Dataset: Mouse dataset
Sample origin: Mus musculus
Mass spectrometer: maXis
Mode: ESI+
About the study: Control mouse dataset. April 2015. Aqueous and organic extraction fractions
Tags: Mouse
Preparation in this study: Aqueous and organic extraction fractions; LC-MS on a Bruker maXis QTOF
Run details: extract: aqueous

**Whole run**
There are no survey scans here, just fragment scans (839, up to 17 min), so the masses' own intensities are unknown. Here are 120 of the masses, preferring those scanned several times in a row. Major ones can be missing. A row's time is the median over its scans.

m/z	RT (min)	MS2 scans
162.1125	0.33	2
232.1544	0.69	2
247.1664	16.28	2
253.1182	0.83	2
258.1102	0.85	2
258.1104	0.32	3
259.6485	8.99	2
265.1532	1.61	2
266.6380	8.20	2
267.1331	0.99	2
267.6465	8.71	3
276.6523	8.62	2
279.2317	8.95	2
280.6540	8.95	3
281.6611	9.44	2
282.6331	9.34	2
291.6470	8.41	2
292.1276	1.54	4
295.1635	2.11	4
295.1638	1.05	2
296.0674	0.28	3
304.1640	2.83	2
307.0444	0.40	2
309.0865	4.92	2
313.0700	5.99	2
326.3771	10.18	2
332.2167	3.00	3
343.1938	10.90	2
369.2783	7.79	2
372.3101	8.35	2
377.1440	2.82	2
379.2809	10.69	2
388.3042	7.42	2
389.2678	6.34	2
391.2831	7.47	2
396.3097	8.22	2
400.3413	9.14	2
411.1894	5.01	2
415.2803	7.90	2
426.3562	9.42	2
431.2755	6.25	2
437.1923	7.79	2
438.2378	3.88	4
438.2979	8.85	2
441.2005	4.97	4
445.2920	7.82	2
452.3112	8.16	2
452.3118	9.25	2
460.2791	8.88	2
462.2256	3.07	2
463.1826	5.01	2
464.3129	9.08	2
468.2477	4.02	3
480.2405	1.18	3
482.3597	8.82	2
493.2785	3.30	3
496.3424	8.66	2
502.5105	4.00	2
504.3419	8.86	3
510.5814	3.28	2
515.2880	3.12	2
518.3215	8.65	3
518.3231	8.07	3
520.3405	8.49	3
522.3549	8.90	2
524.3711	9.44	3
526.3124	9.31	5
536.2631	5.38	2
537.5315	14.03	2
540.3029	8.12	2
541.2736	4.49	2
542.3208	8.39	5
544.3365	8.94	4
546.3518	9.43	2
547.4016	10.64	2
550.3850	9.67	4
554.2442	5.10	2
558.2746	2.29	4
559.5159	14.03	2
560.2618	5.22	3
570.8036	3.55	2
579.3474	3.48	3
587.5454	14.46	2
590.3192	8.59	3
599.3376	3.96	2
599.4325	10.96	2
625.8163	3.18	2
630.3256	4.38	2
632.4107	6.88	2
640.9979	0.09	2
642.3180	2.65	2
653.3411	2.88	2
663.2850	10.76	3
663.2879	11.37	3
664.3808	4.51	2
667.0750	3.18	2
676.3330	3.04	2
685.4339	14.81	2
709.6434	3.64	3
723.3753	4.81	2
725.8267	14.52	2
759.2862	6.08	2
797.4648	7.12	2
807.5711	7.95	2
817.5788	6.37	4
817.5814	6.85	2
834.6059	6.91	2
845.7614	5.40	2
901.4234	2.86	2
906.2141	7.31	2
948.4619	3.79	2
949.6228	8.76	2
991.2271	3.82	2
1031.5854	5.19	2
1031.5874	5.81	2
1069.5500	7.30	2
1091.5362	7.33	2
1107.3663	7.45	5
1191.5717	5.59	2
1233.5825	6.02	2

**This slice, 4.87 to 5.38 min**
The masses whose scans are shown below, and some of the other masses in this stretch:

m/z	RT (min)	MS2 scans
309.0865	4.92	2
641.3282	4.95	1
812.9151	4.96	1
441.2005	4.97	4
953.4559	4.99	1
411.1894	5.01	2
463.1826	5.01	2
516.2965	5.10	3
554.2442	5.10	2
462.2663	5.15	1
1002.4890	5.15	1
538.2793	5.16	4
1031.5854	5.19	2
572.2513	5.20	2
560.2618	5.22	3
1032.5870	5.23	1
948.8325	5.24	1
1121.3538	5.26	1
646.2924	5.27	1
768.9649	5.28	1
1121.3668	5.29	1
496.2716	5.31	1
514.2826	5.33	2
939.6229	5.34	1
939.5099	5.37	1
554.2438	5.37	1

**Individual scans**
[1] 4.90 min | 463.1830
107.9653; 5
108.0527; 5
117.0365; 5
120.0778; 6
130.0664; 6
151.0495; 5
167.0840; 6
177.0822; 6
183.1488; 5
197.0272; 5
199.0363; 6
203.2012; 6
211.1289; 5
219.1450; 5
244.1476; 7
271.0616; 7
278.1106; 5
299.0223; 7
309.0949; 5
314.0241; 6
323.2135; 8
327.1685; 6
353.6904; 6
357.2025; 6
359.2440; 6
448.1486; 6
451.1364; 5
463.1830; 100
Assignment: Composition C24H28N2NaO6+; not identified further. Another ion of the same compound would help confirm this.

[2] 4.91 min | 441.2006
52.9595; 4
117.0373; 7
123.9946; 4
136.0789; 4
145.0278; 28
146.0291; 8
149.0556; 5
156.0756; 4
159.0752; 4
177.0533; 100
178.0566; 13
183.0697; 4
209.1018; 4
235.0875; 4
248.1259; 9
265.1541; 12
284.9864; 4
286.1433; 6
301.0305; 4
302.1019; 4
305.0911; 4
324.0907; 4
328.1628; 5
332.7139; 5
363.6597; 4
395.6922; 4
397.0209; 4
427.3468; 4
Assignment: [M+H]+ of C24H28N2O6, probably Diferuloyl putrescine, COc1cc(C=CC(=O)NCCCCNC(=O)C=Cc2ccc(O)c(OC)c2)ccc1O. Estimated probability 0.78.
Assigned peaks:
  145.0278 = C9H5O2+
  149.0556 = C4H9N2O4+
  159.0752 = C6H11N2O3+
  177.0533 = C10H9O3+ feruloyl acylium
  209.1018 = C8H17O6+
  248.1259 = C14H18NO3+ from *CCCCNC(=O)C=Cc1ccc(O)c(OC)c1
  265.1541 = C14H21N2O3+ from *NCCCCNC(=O)C=Cc1ccc(O)c(OC)c1
  286.1433 = C17H20NO3+
Ranked candidates for C24H28N2O6 [M+H]+:
  Diferuloyl putrescine, COc1cc(C=CC(=O)NCCCCNC(=O)C=Cc2ccc(O)c(OC)c2)ccc1O (78%)
  not listed (22%)

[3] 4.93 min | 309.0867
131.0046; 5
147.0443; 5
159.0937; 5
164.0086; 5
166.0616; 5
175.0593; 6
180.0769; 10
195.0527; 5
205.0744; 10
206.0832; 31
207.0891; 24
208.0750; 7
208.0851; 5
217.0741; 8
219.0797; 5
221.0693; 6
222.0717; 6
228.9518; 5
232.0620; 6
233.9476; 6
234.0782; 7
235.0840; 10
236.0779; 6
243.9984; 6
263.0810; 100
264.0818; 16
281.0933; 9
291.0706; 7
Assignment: [M+H]+ of C17H12N2O4, probably Flazin, O=C(O)c1cc2c([nH]c3ccccc32)c(-c2ccc(CO)o2)n1. Estimated probability 0.77.
Assigned peaks:
  147.0443 = C9H7O2+
  205.0744 = C14H9N2+
  206.0832 = C14H10N2+•
  208.0750 = C14H10NO+
  217.0741 = C15H9N2+ loss of C2H4O4
  219.0797 = C16H11O+ loss of CH2N2O3
  221.0693 = C14H9N2O+ loss of C3H4O3
  263.0810 = C16H11N2O2+ loss of CH2O2
Ranked candidates for C17H12N2O4 [M+H]+:
  Flazin, O=C(O)c1cc2c([nH]c3ccccc32)c(-c2ccc(CO)o2)n1 (77%)
  not listed (23%)

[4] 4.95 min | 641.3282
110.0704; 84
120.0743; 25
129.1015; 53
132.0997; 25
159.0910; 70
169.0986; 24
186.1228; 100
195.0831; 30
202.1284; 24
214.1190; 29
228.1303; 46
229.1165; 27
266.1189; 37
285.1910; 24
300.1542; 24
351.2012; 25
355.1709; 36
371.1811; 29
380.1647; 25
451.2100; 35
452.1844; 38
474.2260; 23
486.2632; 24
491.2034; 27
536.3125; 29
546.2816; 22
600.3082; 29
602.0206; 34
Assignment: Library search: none. No formula scored well. By mass alone: 159.0910 C10H11N2+, 110.0704 C5H8N3+. Commonly read as 159.0910 (tryptophan immonium), 110.0704 (histidine immonium), though other structures fit.

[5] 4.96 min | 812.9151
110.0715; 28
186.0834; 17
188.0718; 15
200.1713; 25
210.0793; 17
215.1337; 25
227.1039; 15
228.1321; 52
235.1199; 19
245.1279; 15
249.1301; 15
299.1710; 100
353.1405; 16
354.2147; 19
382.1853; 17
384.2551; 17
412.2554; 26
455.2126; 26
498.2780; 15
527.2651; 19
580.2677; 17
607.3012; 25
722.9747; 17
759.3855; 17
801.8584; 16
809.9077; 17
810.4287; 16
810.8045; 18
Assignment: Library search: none. No formula scored well.

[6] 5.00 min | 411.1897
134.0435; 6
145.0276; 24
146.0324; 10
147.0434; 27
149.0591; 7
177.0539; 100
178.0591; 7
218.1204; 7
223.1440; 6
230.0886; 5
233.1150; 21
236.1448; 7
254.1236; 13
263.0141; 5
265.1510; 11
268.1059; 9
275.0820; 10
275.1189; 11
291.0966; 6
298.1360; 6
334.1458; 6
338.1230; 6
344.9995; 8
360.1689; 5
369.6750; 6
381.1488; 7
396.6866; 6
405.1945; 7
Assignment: C23H27N2O5+; most likely C23H26N2O5 as [M+H]+. No structure assigned. Estimated probability 0.83. Class: Cinnamic acids and derivatives.
Assigned peaks:
  134.0435 = C4H8NO4+
  145.0276 = C9H5O2+
  147.0434 = C9H7O2+
  149.0591 = C9H9O2+
  177.0539 = C10H9O3+
  223.1440 = C12H19N2O2+
  233.1150 = C14H17O3+
  254.1236 = C12H18N2O4+•
  291.0966 = C14H15N2O5+
Ranked candidates for C23H26N2O5 [M+H]+:
  COc1cc(C=CC(=O)NCCCCNC(=O)C=Cc2ccc(O)cc2)ccc1O (15%)
  Coumaroyl feruloylputrescine, COc1cc(C=CC(=O)N(CCCCN)C(=O)C=Cc2ccc(O)cc2)ccc1O (5%)
  not listed (80%)

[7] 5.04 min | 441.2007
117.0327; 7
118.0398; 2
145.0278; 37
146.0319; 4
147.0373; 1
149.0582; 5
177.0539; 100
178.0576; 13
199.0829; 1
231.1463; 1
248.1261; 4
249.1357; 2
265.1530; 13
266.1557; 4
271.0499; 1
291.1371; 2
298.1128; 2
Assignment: C24H28N2O6, [M+H]+: Diferuloyl putrescine or an isomer (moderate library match). C(CCNC(=O)C=Cc1ccc(O)c(OC)c1)CNC(=O)C=Cc1ccc(O)c(OC)c1. Belongs to Phenols.
Assigned peaks:
  117.0327 = C8H5O+
  145.0278 = C9H5O2+
  149.0582 = C9H9O2+
  177.0539 = C10H9O3+
  248.1261 = C14H18NO3+
  265.1530 = C14H21N2O3+
  291.1371 = C20H19O2+

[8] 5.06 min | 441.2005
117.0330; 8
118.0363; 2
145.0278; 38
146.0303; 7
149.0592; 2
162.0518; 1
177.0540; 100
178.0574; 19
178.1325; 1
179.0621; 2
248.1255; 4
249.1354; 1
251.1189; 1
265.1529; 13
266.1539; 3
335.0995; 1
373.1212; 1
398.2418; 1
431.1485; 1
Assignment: Level 3: C24H28N2O6 | [M+H]+ | Diferuloyl putrescine or isomer | c1(O)ccc(C=CC(=O)NCCCCNC(=O)C=Cc2ccc(O)c(OC)c2)cc1OC.
Assigned peaks:
  117.0330 = C8H5O+
  145.0278 = C9H5O2+
  149.0592 = C9H9O2+
  177.0540 = C10H9O3+
  248.1255 = C14H18NO3+
  265.1529 = C14H21N2O3+

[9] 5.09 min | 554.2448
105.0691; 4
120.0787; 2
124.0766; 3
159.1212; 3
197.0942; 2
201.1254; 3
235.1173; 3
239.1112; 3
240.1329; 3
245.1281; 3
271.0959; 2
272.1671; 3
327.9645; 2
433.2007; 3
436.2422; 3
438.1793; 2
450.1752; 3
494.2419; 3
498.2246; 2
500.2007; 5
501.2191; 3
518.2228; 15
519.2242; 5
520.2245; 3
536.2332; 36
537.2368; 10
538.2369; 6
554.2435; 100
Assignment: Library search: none. No formula scored well. Neutral losses: H2O to 536.2332, 2 H2O to 518.2228. By mass alone: 105.0691 C8H9+.

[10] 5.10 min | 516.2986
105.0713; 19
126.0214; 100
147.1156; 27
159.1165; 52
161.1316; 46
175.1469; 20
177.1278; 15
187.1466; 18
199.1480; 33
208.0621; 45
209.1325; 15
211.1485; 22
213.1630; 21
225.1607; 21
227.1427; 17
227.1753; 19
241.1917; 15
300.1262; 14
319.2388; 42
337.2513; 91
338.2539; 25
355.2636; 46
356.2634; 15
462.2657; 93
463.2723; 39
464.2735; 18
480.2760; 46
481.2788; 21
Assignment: C26H46NO7S+; most likely C26H45NO7S as [M+H]+. No structure assigned. Estimated probability 0.98. Class: Steroids and steroid derivatives.
Assigned peaks:
  126.0214 = C2H8NO3S+
  147.1156 = C11H15+
  159.1165 = C12H15+
  161.1316 = C12H17+
  175.1469 = C13H19+
  187.1466 = C14H19+
  199.1480 = C15H19+
  208.0621 = C7H14NO4S+
  209.1325 = C16H17+
  213.1630 = C16H21+
  227.1427 = C16H19O+
  300.1262 = C14H22NO4S+
  319.2388 = C24H31+
  337.2513 = C24H33O+
  355.2636 = C21H39O2S+
  462.2657 = C26H40NO4S+ loss of 3 H2O
  480.2760 = C26H42NO5S+ loss of 2 H2O

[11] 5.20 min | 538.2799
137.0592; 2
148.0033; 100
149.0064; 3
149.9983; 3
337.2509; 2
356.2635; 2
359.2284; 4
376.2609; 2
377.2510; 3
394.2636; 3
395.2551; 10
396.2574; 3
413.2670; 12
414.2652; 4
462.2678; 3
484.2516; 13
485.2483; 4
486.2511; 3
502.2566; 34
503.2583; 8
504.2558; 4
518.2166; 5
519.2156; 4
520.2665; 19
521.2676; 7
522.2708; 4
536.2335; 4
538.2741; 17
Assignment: Appears at about the same time as scan 10, and the two masses fit one molecule, C26H45NO7S, as [M+H]+ there and [M+Na]+ here. C26H45NO7S, [M+Na]+: Taurocholic acid or an isomer (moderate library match). CC(CCC(O)=NCCS(=O)(=O)O)C1CCC2C3C(O)CC4CC(O)CCC4(C)C3CC(O)C12C Alternative with the same formula: taurohyocholic acid (CC(CCC(=O)NCCS(=O)(=O)O)C1CCC2C3C(O)C(O)C4CC(O)CCC4(C)C3CCC12C). Class: Lipids and lipid-like molecules / Steroids and steroid derivatives.
Assigned peaks:
  148.0033 = C2H7NNaO3S+
  413.2670 = C21H42NaO4S+
  414.2652 = C22H40NO4S+
  520.2665 = C26H43NNaO6S+ loss of H2O
  538.2741 = C26H45NNaO7S+ (precursor)

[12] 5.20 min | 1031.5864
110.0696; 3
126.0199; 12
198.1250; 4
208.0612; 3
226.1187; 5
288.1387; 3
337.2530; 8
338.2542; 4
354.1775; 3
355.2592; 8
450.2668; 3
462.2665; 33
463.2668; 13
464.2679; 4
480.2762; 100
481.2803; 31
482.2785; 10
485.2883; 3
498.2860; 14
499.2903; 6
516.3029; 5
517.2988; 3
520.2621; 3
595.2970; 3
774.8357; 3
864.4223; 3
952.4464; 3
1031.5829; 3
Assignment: Composition C52H91N2O14S2+; not identified further. Estimated probability 1.00. Class: Steroids and steroid derivatives.
Assigned peaks:
  337.2530 = C21H37OS+
  355.2592 = C19H35N2O4+
  1031.5829 = C52H91N2O14S2+ (precursor)

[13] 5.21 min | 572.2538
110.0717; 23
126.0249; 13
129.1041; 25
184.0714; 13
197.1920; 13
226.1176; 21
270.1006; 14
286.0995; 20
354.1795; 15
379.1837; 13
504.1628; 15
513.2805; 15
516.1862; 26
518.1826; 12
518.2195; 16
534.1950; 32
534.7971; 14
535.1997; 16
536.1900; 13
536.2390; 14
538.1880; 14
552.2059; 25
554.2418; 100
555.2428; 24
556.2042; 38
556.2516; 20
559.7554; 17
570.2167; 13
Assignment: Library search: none. No formula scored well. Neutral losses: H2O to 554.2418, 3 H2O to 518.2195.

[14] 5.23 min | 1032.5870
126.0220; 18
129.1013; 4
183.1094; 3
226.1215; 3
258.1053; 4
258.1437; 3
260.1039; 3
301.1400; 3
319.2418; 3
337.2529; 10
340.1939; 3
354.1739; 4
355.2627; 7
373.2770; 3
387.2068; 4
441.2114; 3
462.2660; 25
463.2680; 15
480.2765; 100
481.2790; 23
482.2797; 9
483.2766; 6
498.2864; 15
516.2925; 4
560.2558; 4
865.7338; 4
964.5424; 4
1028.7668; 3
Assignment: Composition C52H91N2O14S2+; not identified further. What was isolated is the M+1 isotope of that ion. Estimated probability 0.95.

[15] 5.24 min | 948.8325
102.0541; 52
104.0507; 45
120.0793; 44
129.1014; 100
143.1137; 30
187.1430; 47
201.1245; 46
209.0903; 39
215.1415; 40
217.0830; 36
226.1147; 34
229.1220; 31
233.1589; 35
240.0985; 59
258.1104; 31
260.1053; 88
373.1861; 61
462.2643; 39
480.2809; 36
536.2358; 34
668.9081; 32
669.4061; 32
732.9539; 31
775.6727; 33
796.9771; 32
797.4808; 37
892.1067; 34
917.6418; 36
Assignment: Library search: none. No formula scored well. By mass alone: 120.0793 C8H10N+, 102.0541 C4H8NO2+. Commonly read as 120.0793 (phenylalanine immonium), though other structures fit.

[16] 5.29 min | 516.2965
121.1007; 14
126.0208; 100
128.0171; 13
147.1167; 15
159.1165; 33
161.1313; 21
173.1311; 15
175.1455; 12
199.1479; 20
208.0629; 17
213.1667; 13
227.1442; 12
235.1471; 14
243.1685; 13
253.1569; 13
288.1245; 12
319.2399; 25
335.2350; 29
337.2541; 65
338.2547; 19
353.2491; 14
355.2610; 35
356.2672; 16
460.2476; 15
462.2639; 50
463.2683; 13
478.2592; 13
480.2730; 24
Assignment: Elutes with scan 11, and the two masses fit one molecule, C26H45NO7S, as [M+Na]+ there and [M+H]+ here. The ion is then C26H46NO7S+.
Assigned peaks:
  121.1007 = C9H13+
  126.0208 = C2H8NO3S+
  147.1167 = C11H15+
  159.1165 = C12H15+
  161.1313 = C12H17+
  173.1311 = C13H17+
  199.1479 = C15H19+
  208.0629 = C7H14NO4S+
  213.1667 = C13H25S+
  227.1442 = C13H23OS+
  235.1471 = C18H19+
  253.1569 = C18H21O+
  288.1245 = C13H22NO4S+
  319.2399 = C24H31+
  335.2350 = C24H31O+
  337.2541 = C21H37OS+
  353.2491 = C21H37O2S+
  355.2610 = C24H35O2+
  462.2639 = C26H40NO4S+ loss of 3 H2O
  480.2730 = C26H42NO5S+ loss of 2 H2O

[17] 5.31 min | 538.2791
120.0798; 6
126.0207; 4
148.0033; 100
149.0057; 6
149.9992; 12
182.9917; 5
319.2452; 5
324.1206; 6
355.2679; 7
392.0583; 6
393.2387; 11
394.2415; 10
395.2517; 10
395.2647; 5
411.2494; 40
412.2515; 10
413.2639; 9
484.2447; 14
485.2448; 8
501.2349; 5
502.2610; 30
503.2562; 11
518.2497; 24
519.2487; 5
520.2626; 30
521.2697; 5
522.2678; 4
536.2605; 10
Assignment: This mass peaks at the same time as that of scan 10, and the two masses fit one molecule, C26H45NO7S, as [M+H]+ there and [M+Na]+ here. That would make the ion C26H45NNaO7S+.
Assigned peaks:
  120.0798 = C8H10N+
  126.0207 = C2H8NO3S+
  148.0033 = C2H7NNaO3S+
  324.1206 = C14H23NNaO4S+
  413.2639 = C24H38NaO4+
Ranked candidates for C26H45NO7S [M+Na]+:
  taurohyocholic acid, CC(CCC(=O)NCCS(=O)(=O)O)C1CCC2C3C(O)C(O)C4CC(O)CCC4(C)C3CCC12C (16%)
  Taurocholic acid, CC(CCC(=O)NCCS(=O)(=O)O)C1CCC2C3C(O)CC4CC(O)CCC4(C)C3CC(O)C12C (12%)
  CC(CCC(=O)NCCS(=O)(=O)O)C1CCC2C3CC(O)C4CC(O)CCC4(C)C3CC(O)C12C (4%)
  CC(CCC(=O)NCCS(=O)(=O)O)C1CCC2C3C(O)CC4CC(O)CCC4(C)C3C(O)CC12C (3%)
  not listed (65%)

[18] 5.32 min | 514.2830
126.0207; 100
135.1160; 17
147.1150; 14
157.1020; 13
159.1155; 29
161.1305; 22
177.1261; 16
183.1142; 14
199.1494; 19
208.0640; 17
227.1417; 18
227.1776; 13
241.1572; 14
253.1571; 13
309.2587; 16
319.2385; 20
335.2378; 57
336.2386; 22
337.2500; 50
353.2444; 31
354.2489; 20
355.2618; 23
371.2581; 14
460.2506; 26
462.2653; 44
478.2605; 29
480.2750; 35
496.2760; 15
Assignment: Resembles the [M+H-H2O]+ spectrum of taurohyocholic acid (CC(CCC(=O)NCCS(=O)(=O)O)C1CCC2C3C(O)C(O)C4CC(O)CCC4(C)C3CCC12C, m/z 498.2884); the precursor differs by +O. Ion formula C26H44NO7S+. The scaffold is a hypothesis.
Assigned peaks:
  126.0207 = C2H8NO3S+
  135.1160 = C10H15+
  159.1155 = C12H15+
  177.1261 = C12H17O+
  199.1494 = C12H23S+
  227.1417 = C16H19O+
  227.1776 = C17H23+
  241.1572 = C17H21O+
  309.2587 = C20H37S+
  335.2378 = C21H35OS+
  337.2500 = C24H33O+
  353.2444 = C24H33O2+
  354.2489 = C16H36NO7+
  355.2618 = C24H35O2+
  478.2605 = C26H40NO5S+ loss of 2 H2O

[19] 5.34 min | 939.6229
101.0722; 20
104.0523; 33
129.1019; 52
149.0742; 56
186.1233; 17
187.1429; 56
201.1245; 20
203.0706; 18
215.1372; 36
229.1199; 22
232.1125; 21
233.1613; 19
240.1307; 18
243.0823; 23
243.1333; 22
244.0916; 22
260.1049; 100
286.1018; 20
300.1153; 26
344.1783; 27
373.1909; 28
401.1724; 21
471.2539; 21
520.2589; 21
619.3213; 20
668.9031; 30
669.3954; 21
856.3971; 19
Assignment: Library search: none. No formula scored well.

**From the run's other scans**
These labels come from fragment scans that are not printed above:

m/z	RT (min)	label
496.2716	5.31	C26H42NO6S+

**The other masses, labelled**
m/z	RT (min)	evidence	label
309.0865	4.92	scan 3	likely Flazin, C17H12N2O4 [M+H]+
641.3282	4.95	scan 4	unknown
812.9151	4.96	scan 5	unknown
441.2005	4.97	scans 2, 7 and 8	likely Diferuloyl putrescine, C24H28N2O6 [M+H]+
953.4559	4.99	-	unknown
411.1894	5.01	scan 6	probably C23H26N2O5 [M+H]+
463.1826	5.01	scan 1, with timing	probably [M+Na]+ of the molecule that gives 441.2005 (likely Diferuloyl putrescine)
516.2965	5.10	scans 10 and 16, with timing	probably [M+H]+ of the molecule that gives 538.2793 (tentatively Taurocholic acid or an isomer)
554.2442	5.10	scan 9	unknown
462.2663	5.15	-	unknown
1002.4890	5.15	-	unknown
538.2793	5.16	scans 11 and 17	tentatively Taurocholic acid or an isomer, C26H45NO7S [M+Na]+
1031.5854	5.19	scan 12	C52H91N2O14S2+
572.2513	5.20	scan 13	unknown
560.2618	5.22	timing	probably [M+2Na-H]+ of the molecule that gives 538.2793 (tentatively Taurocholic acid or an isomer)
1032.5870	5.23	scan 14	perhaps an isotope peak of C52H91N2O14S2+
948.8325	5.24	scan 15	unknown
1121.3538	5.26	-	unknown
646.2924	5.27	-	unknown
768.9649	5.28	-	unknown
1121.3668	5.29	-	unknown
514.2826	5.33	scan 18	C26H44NO7S+
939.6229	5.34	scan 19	unknown
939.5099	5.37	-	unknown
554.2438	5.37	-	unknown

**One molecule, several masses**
- At 4.97 min, 2 masses probably come from one molecule, likely Diferuloyl putrescine (C24H28N2O6): 441.2005 [M+H]+ and 463.1826 [M+Na]+.
- At 5.16 min, 3 masses probably come from one molecule, tentatively Taurocholic acid or an isomer (C26H45NO7S): 538.2793 [M+Na]+, 516.2965 [M+H]+ and 560.2618 [M+2Na-H]+.